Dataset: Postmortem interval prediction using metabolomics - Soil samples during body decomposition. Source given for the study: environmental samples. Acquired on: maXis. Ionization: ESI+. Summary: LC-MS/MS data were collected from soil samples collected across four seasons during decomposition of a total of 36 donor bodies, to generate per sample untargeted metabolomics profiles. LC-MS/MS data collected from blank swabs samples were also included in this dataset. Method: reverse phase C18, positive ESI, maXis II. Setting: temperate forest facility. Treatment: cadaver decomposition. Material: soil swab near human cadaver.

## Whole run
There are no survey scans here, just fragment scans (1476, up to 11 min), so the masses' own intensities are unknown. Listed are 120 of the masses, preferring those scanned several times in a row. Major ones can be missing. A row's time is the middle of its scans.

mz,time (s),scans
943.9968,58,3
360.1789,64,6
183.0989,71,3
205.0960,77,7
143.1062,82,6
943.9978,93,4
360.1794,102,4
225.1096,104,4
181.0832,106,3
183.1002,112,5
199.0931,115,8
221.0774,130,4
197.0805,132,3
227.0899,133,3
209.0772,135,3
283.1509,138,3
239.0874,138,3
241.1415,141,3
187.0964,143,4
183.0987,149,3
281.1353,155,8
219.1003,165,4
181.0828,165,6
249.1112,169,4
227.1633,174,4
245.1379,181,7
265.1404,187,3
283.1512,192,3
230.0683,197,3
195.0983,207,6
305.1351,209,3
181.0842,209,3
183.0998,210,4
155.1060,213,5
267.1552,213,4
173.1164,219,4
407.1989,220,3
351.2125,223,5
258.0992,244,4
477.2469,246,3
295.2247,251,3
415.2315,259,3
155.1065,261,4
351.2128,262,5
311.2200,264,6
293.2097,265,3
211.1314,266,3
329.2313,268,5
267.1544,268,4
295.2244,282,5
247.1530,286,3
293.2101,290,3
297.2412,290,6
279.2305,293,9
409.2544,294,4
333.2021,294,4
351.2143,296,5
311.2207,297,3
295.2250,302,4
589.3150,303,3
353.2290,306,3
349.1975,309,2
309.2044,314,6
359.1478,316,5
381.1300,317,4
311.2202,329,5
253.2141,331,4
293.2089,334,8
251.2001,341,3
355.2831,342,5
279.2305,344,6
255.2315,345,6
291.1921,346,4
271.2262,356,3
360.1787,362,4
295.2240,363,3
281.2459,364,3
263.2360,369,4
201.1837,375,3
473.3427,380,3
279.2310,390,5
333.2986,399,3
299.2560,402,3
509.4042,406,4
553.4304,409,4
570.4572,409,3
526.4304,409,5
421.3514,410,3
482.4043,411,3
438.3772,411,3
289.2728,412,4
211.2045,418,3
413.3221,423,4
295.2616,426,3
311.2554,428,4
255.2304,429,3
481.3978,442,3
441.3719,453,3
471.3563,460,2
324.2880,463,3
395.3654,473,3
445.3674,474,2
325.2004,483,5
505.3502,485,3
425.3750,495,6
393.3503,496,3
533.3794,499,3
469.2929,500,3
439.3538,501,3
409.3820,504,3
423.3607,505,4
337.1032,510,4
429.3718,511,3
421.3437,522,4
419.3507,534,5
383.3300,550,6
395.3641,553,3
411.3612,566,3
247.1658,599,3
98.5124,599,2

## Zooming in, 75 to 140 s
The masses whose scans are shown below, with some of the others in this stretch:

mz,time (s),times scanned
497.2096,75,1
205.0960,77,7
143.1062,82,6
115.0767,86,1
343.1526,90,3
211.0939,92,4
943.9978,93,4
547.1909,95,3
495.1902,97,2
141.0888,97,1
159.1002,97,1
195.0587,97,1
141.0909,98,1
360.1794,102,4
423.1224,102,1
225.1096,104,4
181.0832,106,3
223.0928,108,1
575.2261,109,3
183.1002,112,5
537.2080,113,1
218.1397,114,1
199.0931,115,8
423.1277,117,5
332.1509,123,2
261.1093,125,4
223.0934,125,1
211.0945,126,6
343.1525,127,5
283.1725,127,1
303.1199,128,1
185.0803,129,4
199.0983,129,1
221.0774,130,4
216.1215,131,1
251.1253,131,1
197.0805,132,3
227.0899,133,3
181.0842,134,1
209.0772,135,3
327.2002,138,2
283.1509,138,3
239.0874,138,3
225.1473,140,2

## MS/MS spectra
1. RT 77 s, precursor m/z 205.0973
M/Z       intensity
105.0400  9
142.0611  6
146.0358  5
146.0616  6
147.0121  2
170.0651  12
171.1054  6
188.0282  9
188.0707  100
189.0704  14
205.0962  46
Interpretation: Best structure, with high confidence: Tryptophan, NC(Cc1c[nH]c2ccccc12)C(=O)O (C11H12N2O2, [M+H]+).
Structure candidates for C11H12N2O2 [M+H]+, most likely first: Tryptophan, NC(Cc1c[nH]c2ccccc12)C(=O)O 0.93; not listed 0.07
Assigned peaks: 146.0616: C9H8NO+; 188.0707: C11H10NO2+; 205.0962: precursor

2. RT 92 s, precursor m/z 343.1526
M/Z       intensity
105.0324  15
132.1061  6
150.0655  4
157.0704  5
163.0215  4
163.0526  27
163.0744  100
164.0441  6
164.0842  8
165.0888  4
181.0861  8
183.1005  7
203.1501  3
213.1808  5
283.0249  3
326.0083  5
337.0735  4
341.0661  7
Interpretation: [M+H]+ of C20H22O5, probably Di(propylene glycol) dibenzoate, CC(COCC(C)OC(=O)c1ccccc1)OC(=O)c1ccccc1.
Structure candidates for C20H22O5 [M+H]+, most likely first: Di(propylene glycol) dibenzoate, CC(COCC(C)OC(=O)c1ccccc1)OC(=O)c1ccccc1 0.83; 2-(2-benzoyloxypropoxy)propyl benzoate, CC(COC(=O)c1ccccc1)OCC(C)OC(=O)c1ccccc1 0.03; not listed 0.14
Assigned peaks: 105.0324: C7H5O+ benzoyl; 163.0526: C13H7+; 163.0744: C10H11O2+ (piece *CC(C)OC(=O)c1ccccc1); 181.0861: C10H13O3+ (piece *OCC(C)OC(=O)c1ccccc1); 183.1005: C10H15O3+

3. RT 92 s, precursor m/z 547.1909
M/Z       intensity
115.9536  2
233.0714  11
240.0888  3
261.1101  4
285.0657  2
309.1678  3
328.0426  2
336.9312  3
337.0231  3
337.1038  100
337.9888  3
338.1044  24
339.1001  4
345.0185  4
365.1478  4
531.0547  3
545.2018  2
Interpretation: Formula candidates: C26H31N2O11+ 0.11.

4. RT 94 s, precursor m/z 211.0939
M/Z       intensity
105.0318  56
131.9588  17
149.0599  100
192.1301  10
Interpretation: Best ion formula, uncertain: C11H15O4+.
Structure candidates for C11H14O4 [M+H]+, most likely first: 2-(2-Hydroxyethoxy)ethyl benzoate, O=C(OCCOCCO)c1ccccc1 0.48; not listed 0.52
Assigned peaks: 105.0318: C7H5O+; 149.0599: C9H9O2+

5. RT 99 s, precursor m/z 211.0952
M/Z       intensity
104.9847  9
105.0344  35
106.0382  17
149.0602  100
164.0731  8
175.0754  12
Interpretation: [M+H]+ of C11H14O4, probably 2-(2-Hydroxyethoxy)ethyl benzoate, O=C(OCCOCCO)c1ccccc1.
Structure candidates for C11H14O4 [M+H]+, most likely first: 2-(2-Hydroxyethoxy)ethyl benzoate, O=C(OCCOCCO)c1ccccc1 0.74; not listed 0.26
Assigned peaks: 105.0344: C7H5O+ benzoyl; 149.0602: C9H9O2+ (piece *CCOC(=O)c1ccccc1); 175.0754: C11H11O2+

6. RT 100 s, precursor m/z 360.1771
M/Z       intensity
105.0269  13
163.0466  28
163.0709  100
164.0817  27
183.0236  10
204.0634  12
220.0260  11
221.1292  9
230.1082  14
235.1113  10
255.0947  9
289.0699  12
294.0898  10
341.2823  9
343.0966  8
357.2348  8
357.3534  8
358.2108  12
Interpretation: Best ion formula, uncertain: C20H26NO5+. This scan alone may not settle the call. Much of the strong signal is not assigned to this ion.

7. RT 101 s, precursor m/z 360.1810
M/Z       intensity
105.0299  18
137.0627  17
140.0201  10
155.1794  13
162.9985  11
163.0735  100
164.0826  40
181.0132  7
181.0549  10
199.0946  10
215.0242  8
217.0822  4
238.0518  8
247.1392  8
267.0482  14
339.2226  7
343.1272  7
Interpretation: [M+NH4]+ of C20H22O5; a weak lead is Di(propylene glycol) dibenzoate, CC(COCC(C)OC(=O)c1ccccc1)OC(=O)c1ccccc1 or something close to it. This scan alone may not settle the call.
Structure candidates for C20H22O5 [M+NH4]+, most likely first: Di(propylene glycol) dibenzoate, CC(COCC(C)OC(=O)c1ccccc1)OC(=O)c1ccccc1 0.26; 2-(2-benzoyloxypropoxy)propyl benzoate, CC(COC(=O)c1ccccc1)OCC(C)OC(=O)c1ccccc1 0.09; 2-(1-benzoyloxypropan-2-yloxy)propyl benzoate, CC(COC(=O)c1ccccc1)OC(C)COC(=O)c1ccccc1 0.08; 3-(3-benzoyloxypropoxy)propyl benzoate, O=C(OCCCOCCCOC(=O)c1ccccc1)c1ccccc1 0.06; not listed 0.51
Assigned peaks: 163.0735: C10H11O2+; 181.0132: C8H5O5+; 199.0946: C10H15O4+

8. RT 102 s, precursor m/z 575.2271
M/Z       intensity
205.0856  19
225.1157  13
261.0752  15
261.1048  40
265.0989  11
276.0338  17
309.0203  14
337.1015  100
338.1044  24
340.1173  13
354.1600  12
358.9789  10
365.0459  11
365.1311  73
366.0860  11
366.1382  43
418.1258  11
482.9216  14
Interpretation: Best ion formula, uncertain: C31H36NaO9+. This scan alone may not settle the call. Much of the strong signal is not assigned to this ion.

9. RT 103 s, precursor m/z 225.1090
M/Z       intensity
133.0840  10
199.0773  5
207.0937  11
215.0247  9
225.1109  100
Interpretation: Best ion formula, uncertain: C10H18NaO4+. This scan alone may not settle the call.

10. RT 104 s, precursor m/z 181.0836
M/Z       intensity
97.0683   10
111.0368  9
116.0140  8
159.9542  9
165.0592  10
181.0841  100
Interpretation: Best ion formula, uncertain: C8H14NaO3+. This ion alone may not settle the call.

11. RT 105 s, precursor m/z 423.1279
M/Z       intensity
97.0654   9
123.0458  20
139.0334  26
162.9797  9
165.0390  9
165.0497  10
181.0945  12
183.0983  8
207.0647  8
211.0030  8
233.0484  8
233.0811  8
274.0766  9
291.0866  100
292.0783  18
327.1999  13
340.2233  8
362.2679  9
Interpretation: C20H23O10+; most likely C20H22O10 as [M+H]+. No structure assigned.
Structure candidates for C20H22O10 [M+H]+, most likely first: OCC1OC(Oc2cc(O)c3c(c2)OC(c2ccc(O)c(O)c2)C(O)C3)C(O)C1O 0.14; Oc1ccc(C2Oc3cc(OC4OCC(O)C(O)C4O)cc(O)c3CC2O)cc1O 0.06; not listed 0.80
Assigned peaks: 97.0654: C6H9O+; 123.0458: C7H7O2+; 165.0390: C5H9O6+; 207.0647: C11H11O4+; 233.0811: C13H13O4+; 291.0866: C15H15O6+

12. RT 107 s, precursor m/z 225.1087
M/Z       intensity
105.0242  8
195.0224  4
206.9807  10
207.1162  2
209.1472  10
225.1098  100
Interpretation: Best ion formula, uncertain: C10H18NaO4+. This scan alone may not settle the call.

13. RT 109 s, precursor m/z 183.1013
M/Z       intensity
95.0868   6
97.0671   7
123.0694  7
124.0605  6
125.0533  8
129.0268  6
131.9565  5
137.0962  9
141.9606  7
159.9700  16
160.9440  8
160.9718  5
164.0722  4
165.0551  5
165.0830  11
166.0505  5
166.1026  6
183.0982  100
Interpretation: Neutral losses: CH2O2 to 137.0962. Fragments with one fitting formula: 95.0868 C7H11+.

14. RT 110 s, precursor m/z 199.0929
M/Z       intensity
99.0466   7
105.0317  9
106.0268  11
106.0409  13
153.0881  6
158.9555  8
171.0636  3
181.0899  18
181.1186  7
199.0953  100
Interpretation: Neutral losses: C2H4 to 171.0636, CH2O2 to 153.0881.

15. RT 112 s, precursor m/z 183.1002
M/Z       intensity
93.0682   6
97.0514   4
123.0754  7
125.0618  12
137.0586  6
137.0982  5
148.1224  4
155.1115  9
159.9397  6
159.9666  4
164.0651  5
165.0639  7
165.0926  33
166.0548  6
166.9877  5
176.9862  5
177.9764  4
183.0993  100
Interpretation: Best ion formula, uncertain: C10H15O3+.

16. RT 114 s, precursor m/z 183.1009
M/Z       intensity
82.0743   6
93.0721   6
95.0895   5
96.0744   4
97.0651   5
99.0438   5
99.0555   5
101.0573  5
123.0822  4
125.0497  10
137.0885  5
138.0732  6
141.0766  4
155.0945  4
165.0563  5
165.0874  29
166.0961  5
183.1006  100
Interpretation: Ion formula C10H15O3+; adduct and structure open. This scan alone may not settle the call.

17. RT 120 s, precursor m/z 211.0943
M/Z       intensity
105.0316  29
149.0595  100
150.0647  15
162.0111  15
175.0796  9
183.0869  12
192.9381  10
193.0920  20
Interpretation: [M+H]+ of C11H14O4, probably 2-(2-Hydroxyethoxy)ethyl benzoate, O=C(OCCOCCO)c1ccccc1. Class: Benzene and substituted derivatives. This scan alone may not settle the call.
Structure candidates for C11H14O4 [M+H]+, most likely first: 2-(2-Hydroxyethoxy)ethyl benzoate, O=C(OCCOCCO)c1ccccc1 0.71; not listed 0.29
Assigned peaks: 105.0316: C7H5O+ benzoyl; 149.0595: C9H9O2+ (piece *CCOC(=O)c1ccccc1)

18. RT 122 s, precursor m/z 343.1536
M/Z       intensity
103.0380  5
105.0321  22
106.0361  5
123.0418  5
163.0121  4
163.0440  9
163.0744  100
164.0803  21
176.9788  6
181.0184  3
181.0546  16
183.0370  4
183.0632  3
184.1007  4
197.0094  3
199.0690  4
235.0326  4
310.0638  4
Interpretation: [M+H]+ of C20H22O5; best candidate, uncertain: Di(propylene glycol) dibenzoate, CC(COCC(C)OC(=O)c1ccccc1)OC(=O)c1ccccc1. This scan alone may not settle the call.
Structure candidates for C20H22O5 [M+H]+, most likely first: Di(propylene glycol) dibenzoate, CC(COCC(C)OC(=O)c1ccccc1)OC(=O)c1ccccc1 0.59; 3-(3-benzoyloxypropoxy)propyl benzoate, O=C(OCCCOCCCOC(=O)c1ccccc1)c1ccccc1 0.06; 2-(2-benzoyloxypropoxy)propyl benzoate, CC(COC(=O)c1ccccc1)OCC(C)OC(=O)c1ccccc1 0.05; not listed 0.30
Assigned peaks: 103.0380: C4H7O3+; 105.0321: C7H5O+; 163.0744: C10H11O2+

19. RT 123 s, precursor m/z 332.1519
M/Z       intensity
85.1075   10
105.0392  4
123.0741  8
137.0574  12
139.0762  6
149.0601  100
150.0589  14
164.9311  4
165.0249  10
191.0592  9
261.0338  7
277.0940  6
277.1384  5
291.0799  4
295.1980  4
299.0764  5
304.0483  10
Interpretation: Best ion formula, uncertain: C18H22NO5+. This scan alone may not settle the call.
Structure candidates for C18H18O5 [M+NH4]+, most likely first: Diethylene glycol dibenzoate, O=C(OCCOCCOC(=O)c1ccccc1)c1ccccc1 0.29; not listed 0.71
Assigned peaks: 139.0762: C8H11O2+; 149.0601: C9H9O2+

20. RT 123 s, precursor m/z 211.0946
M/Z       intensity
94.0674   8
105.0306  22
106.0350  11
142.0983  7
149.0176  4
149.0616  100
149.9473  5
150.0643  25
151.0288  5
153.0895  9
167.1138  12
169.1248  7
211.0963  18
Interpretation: Ion formula C11H15O4+; adduct and structure open. This scan alone may not settle the call. Much of the strong signal is not assigned to this ion.

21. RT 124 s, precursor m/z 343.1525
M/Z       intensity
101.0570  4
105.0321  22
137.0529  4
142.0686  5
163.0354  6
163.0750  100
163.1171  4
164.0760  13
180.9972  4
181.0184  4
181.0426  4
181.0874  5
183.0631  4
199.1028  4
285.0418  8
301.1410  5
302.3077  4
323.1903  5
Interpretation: [M+H]+ of C20H22O5; best candidate, uncertain: Di(propylene glycol) dibenzoate, CC(COCC(C)OC(=O)c1ccccc1)OC(=O)c1ccccc1. This scan alone may not settle the call.
Structure candidates for C20H22O5 [M+H]+, most likely first: Di(propylene glycol) dibenzoate, CC(COCC(C)OC(=O)c1ccccc1)OC(=O)c1ccccc1 0.56; 2-(2-benzoyloxypropoxy)propyl benzoate, CC(COC(=O)c1ccccc1)OCC(C)OC(=O)c1ccccc1 0.10; 3-(3-benzoyloxypropoxy)propyl benzoate, O=C(OCCCOCCCOC(=O)c1ccccc1)c1ccccc1 0.09; 2-(1-benzoyloxypropan-2-yloxy)propyl benzoate, CC(COC(=O)c1ccccc1)OC(C)COC(=O)c1ccccc1 0.08; not listed 0.17
Assigned peaks: 105.0321: C7H5O+; 163.0750: C10H11O2+; 181.0874: C10H13O3+; 301.1410: C18H21O4+

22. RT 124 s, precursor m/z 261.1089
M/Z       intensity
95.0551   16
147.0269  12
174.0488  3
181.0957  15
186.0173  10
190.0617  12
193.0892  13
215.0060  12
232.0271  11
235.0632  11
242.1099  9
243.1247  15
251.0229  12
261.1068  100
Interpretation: Best ion formula, uncertain: C13H18NaO4+. This ion alone may not settle the call.

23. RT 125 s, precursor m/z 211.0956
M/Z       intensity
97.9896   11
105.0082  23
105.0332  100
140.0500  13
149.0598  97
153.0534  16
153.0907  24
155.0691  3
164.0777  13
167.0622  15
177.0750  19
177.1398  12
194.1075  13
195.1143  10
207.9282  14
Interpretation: C11H15O4+; most likely C11H14O4 as [M+H]+. No structure assigned.
Structure candidates for C11H14O4 [M+H]+, most likely first: 2-(2-Hydroxyethoxy)ethyl benzoate, O=C(OCCOCCO)c1ccccc1 0.46; 2-(methoxymethoxy)ethyl benzoate, COCOCCOC(=O)c1ccccc1 0.07; not listed 0.47
Assigned peaks: 105.0332: C7H5O+; 149.0598: C9H9O2+; 153.0534: C8H9O3+; 153.0907: C9H13O2+

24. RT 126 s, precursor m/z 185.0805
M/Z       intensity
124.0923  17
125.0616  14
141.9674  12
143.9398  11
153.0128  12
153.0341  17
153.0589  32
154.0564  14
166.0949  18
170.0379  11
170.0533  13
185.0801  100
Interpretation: Ion formula C9H13O4+; adduct and structure open. This scan alone may not settle the call. Much of the strong signal is not assigned to this ion.

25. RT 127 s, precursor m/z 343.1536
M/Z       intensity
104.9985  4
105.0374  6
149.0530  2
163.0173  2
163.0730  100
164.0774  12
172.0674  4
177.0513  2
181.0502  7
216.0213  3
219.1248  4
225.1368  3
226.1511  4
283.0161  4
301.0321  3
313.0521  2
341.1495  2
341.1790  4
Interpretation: Ion formula C20H23O5+; adduct and structure open. This scan alone may not settle the call. Much of the strong signal is not assigned to this ion.

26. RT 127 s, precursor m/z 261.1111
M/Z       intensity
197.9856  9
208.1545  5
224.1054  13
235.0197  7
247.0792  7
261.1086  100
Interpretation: Best ion formula, uncertain: C13H18NaO4+. This ion alone may not settle the call.

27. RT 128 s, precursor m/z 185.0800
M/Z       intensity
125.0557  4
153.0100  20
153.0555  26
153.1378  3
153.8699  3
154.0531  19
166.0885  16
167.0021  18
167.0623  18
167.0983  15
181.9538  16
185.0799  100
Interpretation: Best ion formula, uncertain: C9H13O4+. This scan alone may not settle the call.

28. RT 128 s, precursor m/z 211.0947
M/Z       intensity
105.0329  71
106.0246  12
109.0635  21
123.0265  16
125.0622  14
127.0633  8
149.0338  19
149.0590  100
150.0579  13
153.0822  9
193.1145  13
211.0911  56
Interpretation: Formula candidates: C11H15O4+ 0.47.

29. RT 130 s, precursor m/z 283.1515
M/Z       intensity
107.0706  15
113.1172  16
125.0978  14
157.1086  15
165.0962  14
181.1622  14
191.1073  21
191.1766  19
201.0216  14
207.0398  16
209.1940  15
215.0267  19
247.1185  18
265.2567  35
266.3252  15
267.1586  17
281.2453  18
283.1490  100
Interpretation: Fragments with one fitting formula: 125.0978 C8H13O+.

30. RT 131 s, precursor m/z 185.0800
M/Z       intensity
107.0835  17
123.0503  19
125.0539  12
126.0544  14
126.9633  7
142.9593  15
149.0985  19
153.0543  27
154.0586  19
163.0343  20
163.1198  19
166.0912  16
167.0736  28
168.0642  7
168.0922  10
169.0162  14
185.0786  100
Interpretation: Ion formula C9H13O4+; adduct and structure open. This scan alone may not settle the call. Much of the strong signal is not assigned to this ion.

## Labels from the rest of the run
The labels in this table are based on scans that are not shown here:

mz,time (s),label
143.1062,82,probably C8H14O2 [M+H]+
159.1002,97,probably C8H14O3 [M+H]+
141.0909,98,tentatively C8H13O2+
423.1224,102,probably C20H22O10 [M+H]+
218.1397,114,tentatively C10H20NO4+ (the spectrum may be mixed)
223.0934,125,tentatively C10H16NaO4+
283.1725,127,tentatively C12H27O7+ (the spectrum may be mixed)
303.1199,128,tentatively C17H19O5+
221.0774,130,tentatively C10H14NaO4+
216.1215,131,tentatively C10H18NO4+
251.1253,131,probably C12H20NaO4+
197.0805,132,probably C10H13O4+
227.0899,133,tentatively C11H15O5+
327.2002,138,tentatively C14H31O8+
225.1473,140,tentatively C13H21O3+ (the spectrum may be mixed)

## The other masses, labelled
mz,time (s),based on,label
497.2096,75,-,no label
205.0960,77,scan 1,"Tryptophan, C11H12N2O2 [M+H]+"
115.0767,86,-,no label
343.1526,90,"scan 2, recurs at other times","likely Di(propylene glycol) dibenzoate, C20H22O5 [M+H]+, usually a lab contaminant (perhaps background, or a peak's tail)"
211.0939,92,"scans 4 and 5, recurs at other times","likely 2-(2-Hydroxyethoxy)ethyl benzoate, C11H14O4 [M+H]+, usually a lab contaminant (perhaps background, or a peak's tail)"
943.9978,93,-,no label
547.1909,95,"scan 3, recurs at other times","no label (perhaps background, or a peak's tail)"
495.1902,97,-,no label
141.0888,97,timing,probably [M+H-H2O]+ of the molecule that gives 159.1002 (C8H14O3)
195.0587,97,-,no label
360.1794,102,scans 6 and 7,"tentatively Di(propylene glycol) dibenzoate or an isomer, C20H22O5 [M+NH4]+, usually a lab contaminant"
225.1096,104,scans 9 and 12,tentatively C10H18NaO4+
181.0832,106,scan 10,tentatively C8H14NaO3+
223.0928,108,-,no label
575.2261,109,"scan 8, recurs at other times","tentatively C31H36NaO9+ (the spectrum may be mixed) (perhaps background, or a peak's tail)"
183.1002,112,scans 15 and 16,tentatively C10H15O3+
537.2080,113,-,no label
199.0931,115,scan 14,no label
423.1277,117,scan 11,probably C20H22O10 [M+H]+
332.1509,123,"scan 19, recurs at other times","tentatively C18H22NO5+ (perhaps background, or a peak's tail)"
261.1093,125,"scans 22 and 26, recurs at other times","tentatively C13H18NaO4+ (perhaps background, or a peak's tail)"
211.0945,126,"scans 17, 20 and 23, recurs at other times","likely 2-(2-Hydroxyethoxy)ethyl benzoate, C11H14O4 [M+H]+, usually a lab contaminant (perhaps background, or a peak's tail)"
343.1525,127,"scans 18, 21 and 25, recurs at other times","tentatively Di(propylene glycol) dibenzoate, C20H22O5 [M+H]+, usually a lab contaminant (perhaps background, or a peak's tail)"
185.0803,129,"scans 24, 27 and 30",probably C9H13O4+ (the spectrum may be mixed)
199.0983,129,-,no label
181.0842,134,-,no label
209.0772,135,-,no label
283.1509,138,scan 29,no label
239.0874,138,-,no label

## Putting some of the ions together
- At 97 s, 2 masses probably come from one molecule, C8H14O3: 159.1002 [M+H]+ and 141.0888 [M+H-H2O]+.